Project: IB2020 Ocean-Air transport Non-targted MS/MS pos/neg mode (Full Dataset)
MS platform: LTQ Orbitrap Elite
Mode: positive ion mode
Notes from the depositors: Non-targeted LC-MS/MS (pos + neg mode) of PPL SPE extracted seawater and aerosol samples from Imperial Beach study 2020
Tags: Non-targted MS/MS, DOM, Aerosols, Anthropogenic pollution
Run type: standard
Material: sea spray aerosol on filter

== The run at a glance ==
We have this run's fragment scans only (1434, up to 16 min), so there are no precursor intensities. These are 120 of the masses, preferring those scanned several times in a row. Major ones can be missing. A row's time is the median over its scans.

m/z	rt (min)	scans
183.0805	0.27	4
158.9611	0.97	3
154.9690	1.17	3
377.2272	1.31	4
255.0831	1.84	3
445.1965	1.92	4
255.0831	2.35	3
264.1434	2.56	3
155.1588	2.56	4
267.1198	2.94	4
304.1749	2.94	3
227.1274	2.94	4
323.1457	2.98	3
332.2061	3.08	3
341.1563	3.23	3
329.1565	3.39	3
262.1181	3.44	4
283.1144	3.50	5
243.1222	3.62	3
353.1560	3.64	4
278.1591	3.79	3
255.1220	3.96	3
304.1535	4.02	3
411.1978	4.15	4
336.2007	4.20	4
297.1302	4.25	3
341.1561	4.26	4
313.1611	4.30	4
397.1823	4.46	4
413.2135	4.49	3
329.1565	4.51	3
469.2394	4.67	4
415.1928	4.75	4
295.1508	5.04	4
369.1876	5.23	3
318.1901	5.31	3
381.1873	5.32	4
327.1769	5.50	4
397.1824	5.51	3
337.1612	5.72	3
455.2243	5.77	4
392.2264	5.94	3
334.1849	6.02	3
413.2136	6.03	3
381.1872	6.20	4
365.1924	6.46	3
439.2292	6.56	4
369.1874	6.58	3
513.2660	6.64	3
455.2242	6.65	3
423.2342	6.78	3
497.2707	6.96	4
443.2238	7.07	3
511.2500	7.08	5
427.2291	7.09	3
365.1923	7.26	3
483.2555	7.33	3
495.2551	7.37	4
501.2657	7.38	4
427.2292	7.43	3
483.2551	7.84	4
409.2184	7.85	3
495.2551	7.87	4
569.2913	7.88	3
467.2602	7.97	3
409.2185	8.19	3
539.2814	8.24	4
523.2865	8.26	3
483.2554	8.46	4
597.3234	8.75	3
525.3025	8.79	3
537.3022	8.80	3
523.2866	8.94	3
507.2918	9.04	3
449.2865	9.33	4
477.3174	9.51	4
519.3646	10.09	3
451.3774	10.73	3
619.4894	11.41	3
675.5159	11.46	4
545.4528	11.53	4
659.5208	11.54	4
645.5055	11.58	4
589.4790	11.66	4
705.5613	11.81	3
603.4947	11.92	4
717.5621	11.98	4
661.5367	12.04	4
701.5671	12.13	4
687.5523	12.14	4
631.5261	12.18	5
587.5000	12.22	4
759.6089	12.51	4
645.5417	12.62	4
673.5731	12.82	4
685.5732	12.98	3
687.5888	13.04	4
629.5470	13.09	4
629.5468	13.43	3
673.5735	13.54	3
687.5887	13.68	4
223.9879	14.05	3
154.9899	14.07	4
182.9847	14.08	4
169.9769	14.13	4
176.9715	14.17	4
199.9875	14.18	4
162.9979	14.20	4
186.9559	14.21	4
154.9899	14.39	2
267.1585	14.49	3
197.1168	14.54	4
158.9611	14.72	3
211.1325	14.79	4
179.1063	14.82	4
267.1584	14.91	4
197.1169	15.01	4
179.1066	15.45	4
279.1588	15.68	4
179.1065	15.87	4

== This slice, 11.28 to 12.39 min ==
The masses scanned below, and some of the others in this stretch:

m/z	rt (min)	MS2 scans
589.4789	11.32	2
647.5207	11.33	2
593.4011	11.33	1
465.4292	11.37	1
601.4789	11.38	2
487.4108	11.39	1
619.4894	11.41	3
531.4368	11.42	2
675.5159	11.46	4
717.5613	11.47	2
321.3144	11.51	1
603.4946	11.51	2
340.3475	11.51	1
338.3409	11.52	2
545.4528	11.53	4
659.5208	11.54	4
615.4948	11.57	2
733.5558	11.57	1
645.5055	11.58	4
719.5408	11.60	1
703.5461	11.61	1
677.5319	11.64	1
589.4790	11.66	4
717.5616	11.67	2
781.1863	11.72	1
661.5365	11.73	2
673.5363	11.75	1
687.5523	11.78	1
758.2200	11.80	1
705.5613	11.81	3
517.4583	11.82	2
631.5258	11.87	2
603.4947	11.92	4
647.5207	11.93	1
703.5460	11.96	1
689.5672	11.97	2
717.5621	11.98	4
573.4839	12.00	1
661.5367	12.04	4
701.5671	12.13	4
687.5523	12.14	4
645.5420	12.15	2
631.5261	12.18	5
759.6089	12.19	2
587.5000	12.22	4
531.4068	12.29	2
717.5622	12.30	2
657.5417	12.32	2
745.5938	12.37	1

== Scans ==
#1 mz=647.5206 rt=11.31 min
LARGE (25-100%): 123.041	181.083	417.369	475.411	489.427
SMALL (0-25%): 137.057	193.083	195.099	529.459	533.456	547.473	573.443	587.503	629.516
Assigned product ions: 547.473 C35H63O4+, 195.099 C9H16NaO3+, 181.083 C8H14NaO3+. Likely formula C38H72O6 ([M+Na]+, ion C38H72NaO6+). Estimated probability 0.78.

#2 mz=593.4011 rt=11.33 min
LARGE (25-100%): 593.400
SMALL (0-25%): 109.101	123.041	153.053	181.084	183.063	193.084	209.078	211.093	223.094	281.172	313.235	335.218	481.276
Peaks explained: 481.276 C24H42NaO8+, 223.094 C10H16NaO4+. Tentative composition C32H58NaO8+. Estimated probability 0.69.

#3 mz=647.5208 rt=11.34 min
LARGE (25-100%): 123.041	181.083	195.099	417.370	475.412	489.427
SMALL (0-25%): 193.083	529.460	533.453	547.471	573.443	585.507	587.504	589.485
Fragments: 585.507 C35H69O6+, 195.099 C9H16NaO3+, 193.083 C9H14NaO3+, 181.083 C8H14NaO3+. Likely formula C38H72O6 ([M+Na]+, ion C38H72NaO6+). Estimated probability 0.77.

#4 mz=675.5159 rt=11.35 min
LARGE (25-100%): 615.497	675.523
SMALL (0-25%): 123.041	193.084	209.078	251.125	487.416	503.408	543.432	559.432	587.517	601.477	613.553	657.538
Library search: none. No formula scored well. Mass differences fit C2H4O2 to 615.497.

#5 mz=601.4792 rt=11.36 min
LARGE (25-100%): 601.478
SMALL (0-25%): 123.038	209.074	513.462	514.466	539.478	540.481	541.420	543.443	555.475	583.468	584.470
Peaks explained: 583.468 C36H64NaO4+, 555.475 C35H64NaO3+, 541.420 C33H58NaO4+, 539.478 C35H64NaO2+. Tentative composition C36H66NaO5+. Estimated probability 0.51.

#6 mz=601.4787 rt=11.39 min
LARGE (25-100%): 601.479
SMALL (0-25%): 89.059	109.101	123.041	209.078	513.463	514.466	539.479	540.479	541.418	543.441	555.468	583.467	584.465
Assigned ions: 583.467 C36H64NaO4+, 539.479 C35H64NaO2+. Tentative composition C36H66NaO5+. Estimated probability 0.51.

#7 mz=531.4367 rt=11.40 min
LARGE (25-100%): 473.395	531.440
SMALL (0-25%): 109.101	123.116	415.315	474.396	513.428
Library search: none. Candidate ion formulas, none certain: C34H59O4+ 0.50; C29H59N2O6+ 0.42. If right, neutral C34H58O4, [M+H]+.

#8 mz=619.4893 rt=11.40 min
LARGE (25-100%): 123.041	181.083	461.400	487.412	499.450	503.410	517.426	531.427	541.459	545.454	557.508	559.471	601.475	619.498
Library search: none. Candidate ion formulas, none certain: C36H68NaO6+ 0.15.

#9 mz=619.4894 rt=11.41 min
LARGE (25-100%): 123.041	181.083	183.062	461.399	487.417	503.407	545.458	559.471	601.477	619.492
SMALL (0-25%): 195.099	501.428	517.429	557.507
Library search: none. No formula scored well. Mass differences fit H2O to 601.477, C2H4O2 to 559.471.

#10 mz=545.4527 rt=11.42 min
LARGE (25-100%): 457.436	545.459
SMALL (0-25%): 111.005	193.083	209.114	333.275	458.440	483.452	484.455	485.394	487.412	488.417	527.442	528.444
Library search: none. Candidate ion formulas, none certain: C30H61N2O6+ 0.74; C33H62NaO4+ 0.19. If right, neutral C30H60N2O6, [M+H]+. Assuming C30H61N2O6+: fragments: 527.442 C30H59N2O5+, 457.436 C27H57N2O3+. Mass differences fit H2O to 527.442.

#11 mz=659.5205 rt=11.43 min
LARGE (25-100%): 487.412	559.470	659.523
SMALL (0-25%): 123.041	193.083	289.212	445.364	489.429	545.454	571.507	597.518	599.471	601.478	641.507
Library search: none. Candidate ion formulas, none certain: C39H72NaO6+ 0.18. Mass differences fit H2O to 641.507.

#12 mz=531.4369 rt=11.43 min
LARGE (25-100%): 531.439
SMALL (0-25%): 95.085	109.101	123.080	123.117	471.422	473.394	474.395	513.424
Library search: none. Candidate ion formulas, none certain: C32H60NaO4+ 0.13. Fragments with one fitting formula: 109.101 C8H13+.

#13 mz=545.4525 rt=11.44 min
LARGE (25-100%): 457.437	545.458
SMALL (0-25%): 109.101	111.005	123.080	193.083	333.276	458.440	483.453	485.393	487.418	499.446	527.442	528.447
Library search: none. Candidate ion formulas, none certain: C30H61N2O6+ 0.76; C33H62NaO4+ 0.24. If right, neutral C30H60N2O6, [M+H]+. Assuming C30H61N2O6+: fragment formulas: 527.442 C30H59N2O5+, 483.453 C29H59N2O3+, 457.437 C27H57N2O3+. Mass differences fit H2O to 527.442.

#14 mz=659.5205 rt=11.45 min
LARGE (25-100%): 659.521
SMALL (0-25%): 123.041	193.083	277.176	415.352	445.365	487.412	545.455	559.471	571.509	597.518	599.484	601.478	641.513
Tentative composition C39H72NaO6+.

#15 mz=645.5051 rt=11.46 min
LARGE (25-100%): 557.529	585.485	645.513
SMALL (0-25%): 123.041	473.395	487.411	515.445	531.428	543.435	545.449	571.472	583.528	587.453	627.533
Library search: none. No formula scored well. Mass differences fit C2H4O2 to 585.485.

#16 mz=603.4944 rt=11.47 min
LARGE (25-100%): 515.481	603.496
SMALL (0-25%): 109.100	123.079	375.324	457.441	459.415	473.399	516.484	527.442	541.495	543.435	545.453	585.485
Fragment formulas: 585.485 C36H66NaO4+, 543.435 C33H60NaO4+, 541.495 C35H66NaO2+. Likely formula C36H68O5 ([M+Na]+, ion C36H68NaO5+). Estimated probability 0.74.

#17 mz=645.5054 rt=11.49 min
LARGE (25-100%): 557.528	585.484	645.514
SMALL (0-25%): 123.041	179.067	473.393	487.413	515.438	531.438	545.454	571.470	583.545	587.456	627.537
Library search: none. No formula scored well. Mass differences fit C2H4O2 to 585.484.

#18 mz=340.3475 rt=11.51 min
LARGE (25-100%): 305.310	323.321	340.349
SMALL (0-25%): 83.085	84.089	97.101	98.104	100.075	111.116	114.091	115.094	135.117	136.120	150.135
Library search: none. No formula scored well. Mass differences fit NH3 to 323.321, H2O + NH3 to 305.310. Fragments with one fitting formula: 135.117 C10H15+, 111.116 C8H15+, 97.101 C7H13+, 83.085 C6H11+.

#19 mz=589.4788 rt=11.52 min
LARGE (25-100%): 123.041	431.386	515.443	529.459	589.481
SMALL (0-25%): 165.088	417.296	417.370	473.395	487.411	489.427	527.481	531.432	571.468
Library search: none. Candidate ion formulas, none certain: C35H66NaO5+ 0.32. Mass differences fit H2O to 571.468, C2H4O2 to 529.459.

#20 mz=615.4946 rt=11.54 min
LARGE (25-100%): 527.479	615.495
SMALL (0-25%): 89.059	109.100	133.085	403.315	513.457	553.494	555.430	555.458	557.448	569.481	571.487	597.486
Fragment formulas: 597.486 C37H66NaO4+, 557.448 C34H62NaO4+, 553.494 C36H66NaO2+, 403.315 C24H44NaO3+, 109.100 C8H13+. Likely formula C37H68O5 ([M+Na]+, ion C37H68NaO5+). Estimated probability 0.71.
Chance of each structure for C37H68O5 [M+Na]+: reticulation-1, CCCCCCCCCCCCC(O)C1CCC(C(O)CCCCCCCCCCCCCCC2=CC(C)OC2=O)O1 (9%) | CCCCCCCCCCCCC=CCCC(O)C(O)CCCCCCC(O)CCCCCCCC1=CC(C)OC1=O (9%) | CCCCCCC=CCCCCCCCC(=O)C(O)(C(=O)CCCCCCCC=CCCCCCCCC)C(O)CO (5%) | uvariamicin-I, CCCCCCCCCCCCCCC(O)C1CCC(C(O)CCCCCCCCCCCCC2=CC(C)OC2=O)O1 (3%) | something else (74%)

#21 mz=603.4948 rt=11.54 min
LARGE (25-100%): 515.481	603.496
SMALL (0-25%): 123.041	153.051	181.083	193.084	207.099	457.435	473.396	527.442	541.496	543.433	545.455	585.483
Peaks explained: 585.483 C36H66NaO4+, 541.496 C35H66NaO2+, 193.084 C9H14NaO3+. Likely formula C36H68O5 ([M+Na]+, ion C36H68NaO5+). Estimated probability 0.72.

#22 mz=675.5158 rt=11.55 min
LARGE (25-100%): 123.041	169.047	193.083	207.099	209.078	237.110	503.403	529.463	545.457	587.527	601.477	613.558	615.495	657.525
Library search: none. Candidate ion formulas, none certain: C39H72NaO7+ 0.14. Mass differences fit C2H4O2 to 615.495.

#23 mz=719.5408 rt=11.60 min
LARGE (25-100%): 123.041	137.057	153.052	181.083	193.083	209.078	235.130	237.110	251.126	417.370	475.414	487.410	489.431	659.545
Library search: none. Candidate ion formulas, none certain: C41H76NaO8+ 0.11.

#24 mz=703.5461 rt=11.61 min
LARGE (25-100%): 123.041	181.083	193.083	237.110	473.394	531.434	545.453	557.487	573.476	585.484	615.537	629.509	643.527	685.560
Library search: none. No formula scored well. Mass differences fit C2H4O2 to 643.527, C6H10O4 to 557.487.

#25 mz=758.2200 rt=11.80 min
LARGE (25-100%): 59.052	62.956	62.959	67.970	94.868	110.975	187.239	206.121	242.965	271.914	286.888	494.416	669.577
Likely siloxane background ion. This scan alone may not settle the call. Estimated probability 0.93.

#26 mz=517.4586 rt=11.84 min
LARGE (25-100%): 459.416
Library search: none. Candidate ion formulas, none certain: C34H61O3+ 0.79. If right, neutral C34H60O3, [M+H]+.

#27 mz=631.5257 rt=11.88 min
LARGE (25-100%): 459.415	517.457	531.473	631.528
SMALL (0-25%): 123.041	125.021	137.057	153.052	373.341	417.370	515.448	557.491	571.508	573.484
Assigned ions: 373.341 C24H46NaO+, 153.052 C6H10NaO3+, 137.057 C6H10NaO2+, 125.021 C4H6NaO3+. Tentative composition C38H72NaO5+. Estimated probability 0.53.

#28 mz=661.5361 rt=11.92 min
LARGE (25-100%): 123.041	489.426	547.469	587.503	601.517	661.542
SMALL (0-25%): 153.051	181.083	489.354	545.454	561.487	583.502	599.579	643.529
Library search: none. Candidate ion formulas, none certain: C39H74NaO6+ 0.12. Mass differences fit H2O to 643.529, C2H4O2 to 601.517.

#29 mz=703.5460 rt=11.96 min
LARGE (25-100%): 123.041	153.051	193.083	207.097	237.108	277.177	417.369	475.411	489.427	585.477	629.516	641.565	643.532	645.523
Tentative composition C41H76NaO7+. This scan alone may not settle the call. Estimated probability 0.67.

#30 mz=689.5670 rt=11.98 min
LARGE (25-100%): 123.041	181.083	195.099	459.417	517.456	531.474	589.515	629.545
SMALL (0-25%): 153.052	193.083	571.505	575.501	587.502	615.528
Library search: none. No formula scored well. Mass differences fit C2H4O2 to 629.545.

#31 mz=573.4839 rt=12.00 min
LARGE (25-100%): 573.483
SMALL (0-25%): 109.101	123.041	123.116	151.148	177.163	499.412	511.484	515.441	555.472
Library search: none. Candidate ion formulas, none certain: C37H65O4+ 0.85; C35H66NaO4+ 0.11. If right, neutral C37H64O4, [M+H]+. Assuming C37H65O4+: peaks explained: 555.472 C37H63O3+, 515.441 C34H59O3+, 499.412 C33H55O3+, 109.101 C8H13+.

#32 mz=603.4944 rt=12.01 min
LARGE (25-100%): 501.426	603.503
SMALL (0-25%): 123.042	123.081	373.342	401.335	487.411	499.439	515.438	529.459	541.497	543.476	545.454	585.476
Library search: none. No formula scored well. Mass differences fit C2H4O2 to 543.476.

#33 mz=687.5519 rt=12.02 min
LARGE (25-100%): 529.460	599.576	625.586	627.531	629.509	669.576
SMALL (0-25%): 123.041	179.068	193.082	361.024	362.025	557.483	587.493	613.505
Likely inorganic or metal-containing ion. This scan alone may not settle the call. Estimated probability 0.74.

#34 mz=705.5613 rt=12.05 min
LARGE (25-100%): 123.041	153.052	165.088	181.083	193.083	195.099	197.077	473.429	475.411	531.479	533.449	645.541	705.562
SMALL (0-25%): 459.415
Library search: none. No formula scored well. Mass differences fit C2H4O2 to 645.541.

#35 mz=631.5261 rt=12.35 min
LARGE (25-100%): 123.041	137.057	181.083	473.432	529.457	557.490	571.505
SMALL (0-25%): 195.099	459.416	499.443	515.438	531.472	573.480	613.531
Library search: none. Candidate ion formulas, none certain: C38H72NaO5+ 0.09. Mass differences fit C2H4O2 to 571.505.

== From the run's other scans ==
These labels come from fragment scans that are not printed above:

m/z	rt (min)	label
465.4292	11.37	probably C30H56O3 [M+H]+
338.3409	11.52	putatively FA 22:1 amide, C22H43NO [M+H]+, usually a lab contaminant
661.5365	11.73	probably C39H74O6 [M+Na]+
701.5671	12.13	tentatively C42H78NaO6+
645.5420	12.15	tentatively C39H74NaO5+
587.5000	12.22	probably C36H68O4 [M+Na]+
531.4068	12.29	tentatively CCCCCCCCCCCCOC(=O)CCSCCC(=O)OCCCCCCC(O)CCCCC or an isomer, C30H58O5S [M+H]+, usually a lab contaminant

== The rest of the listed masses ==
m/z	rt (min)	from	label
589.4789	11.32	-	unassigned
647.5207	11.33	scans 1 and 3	probably C38H72O6 [M+Na]+
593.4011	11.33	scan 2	tentatively C32H58NaO8+
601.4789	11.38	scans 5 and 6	tentatively C36H66NaO5+
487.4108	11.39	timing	probably [M+Na]+ of the molecule that gives 465.4292 (C30H56O3)
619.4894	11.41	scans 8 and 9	unassigned
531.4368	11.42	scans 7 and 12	unassigned
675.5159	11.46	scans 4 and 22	unassigned
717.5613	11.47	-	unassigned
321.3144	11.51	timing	probably [M+H-NH3]+ of the molecule that gives 338.3409 (putatively FA 22:1 amide), usually a lab contaminant
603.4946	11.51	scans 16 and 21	probably C36H68O5 [M+Na]+
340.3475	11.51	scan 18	unassigned
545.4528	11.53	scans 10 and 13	unassigned
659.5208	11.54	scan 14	tentatively C39H72NaO6+
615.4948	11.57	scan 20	probably C37H68O5 [M+Na]+
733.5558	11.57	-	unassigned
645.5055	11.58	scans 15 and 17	unassigned
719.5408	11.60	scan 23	unassigned
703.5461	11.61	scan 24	unassigned
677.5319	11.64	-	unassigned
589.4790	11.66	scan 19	unassigned
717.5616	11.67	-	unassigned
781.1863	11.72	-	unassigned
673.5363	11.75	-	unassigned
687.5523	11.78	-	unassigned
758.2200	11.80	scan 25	probably a siloxane background ion
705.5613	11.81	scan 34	unassigned
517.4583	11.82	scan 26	unassigned
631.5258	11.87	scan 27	tentatively C38H72NaO5+
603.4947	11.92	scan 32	unassigned
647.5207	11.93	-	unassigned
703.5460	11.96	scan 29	tentatively C41H76NaO7+
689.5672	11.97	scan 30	unassigned
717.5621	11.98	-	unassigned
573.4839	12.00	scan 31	unassigned
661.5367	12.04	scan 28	unassigned
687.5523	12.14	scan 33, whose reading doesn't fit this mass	unassigned
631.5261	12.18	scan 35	unassigned
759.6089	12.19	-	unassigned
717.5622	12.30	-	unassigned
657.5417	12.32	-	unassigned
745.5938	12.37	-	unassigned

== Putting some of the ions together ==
- At 11.37 min, 2 masses probably come from one molecule, C30H56O3: 465.4292 [M+H]+ and 487.4108 [M+Na]+.
- At 11.52 min, 2 masses probably come from one molecule, putatively FA 22:1 amide (C22H43NO), usually a lab contaminant: 338.3409 [M+H]+ and 321.3144 [M+H-NH3]+.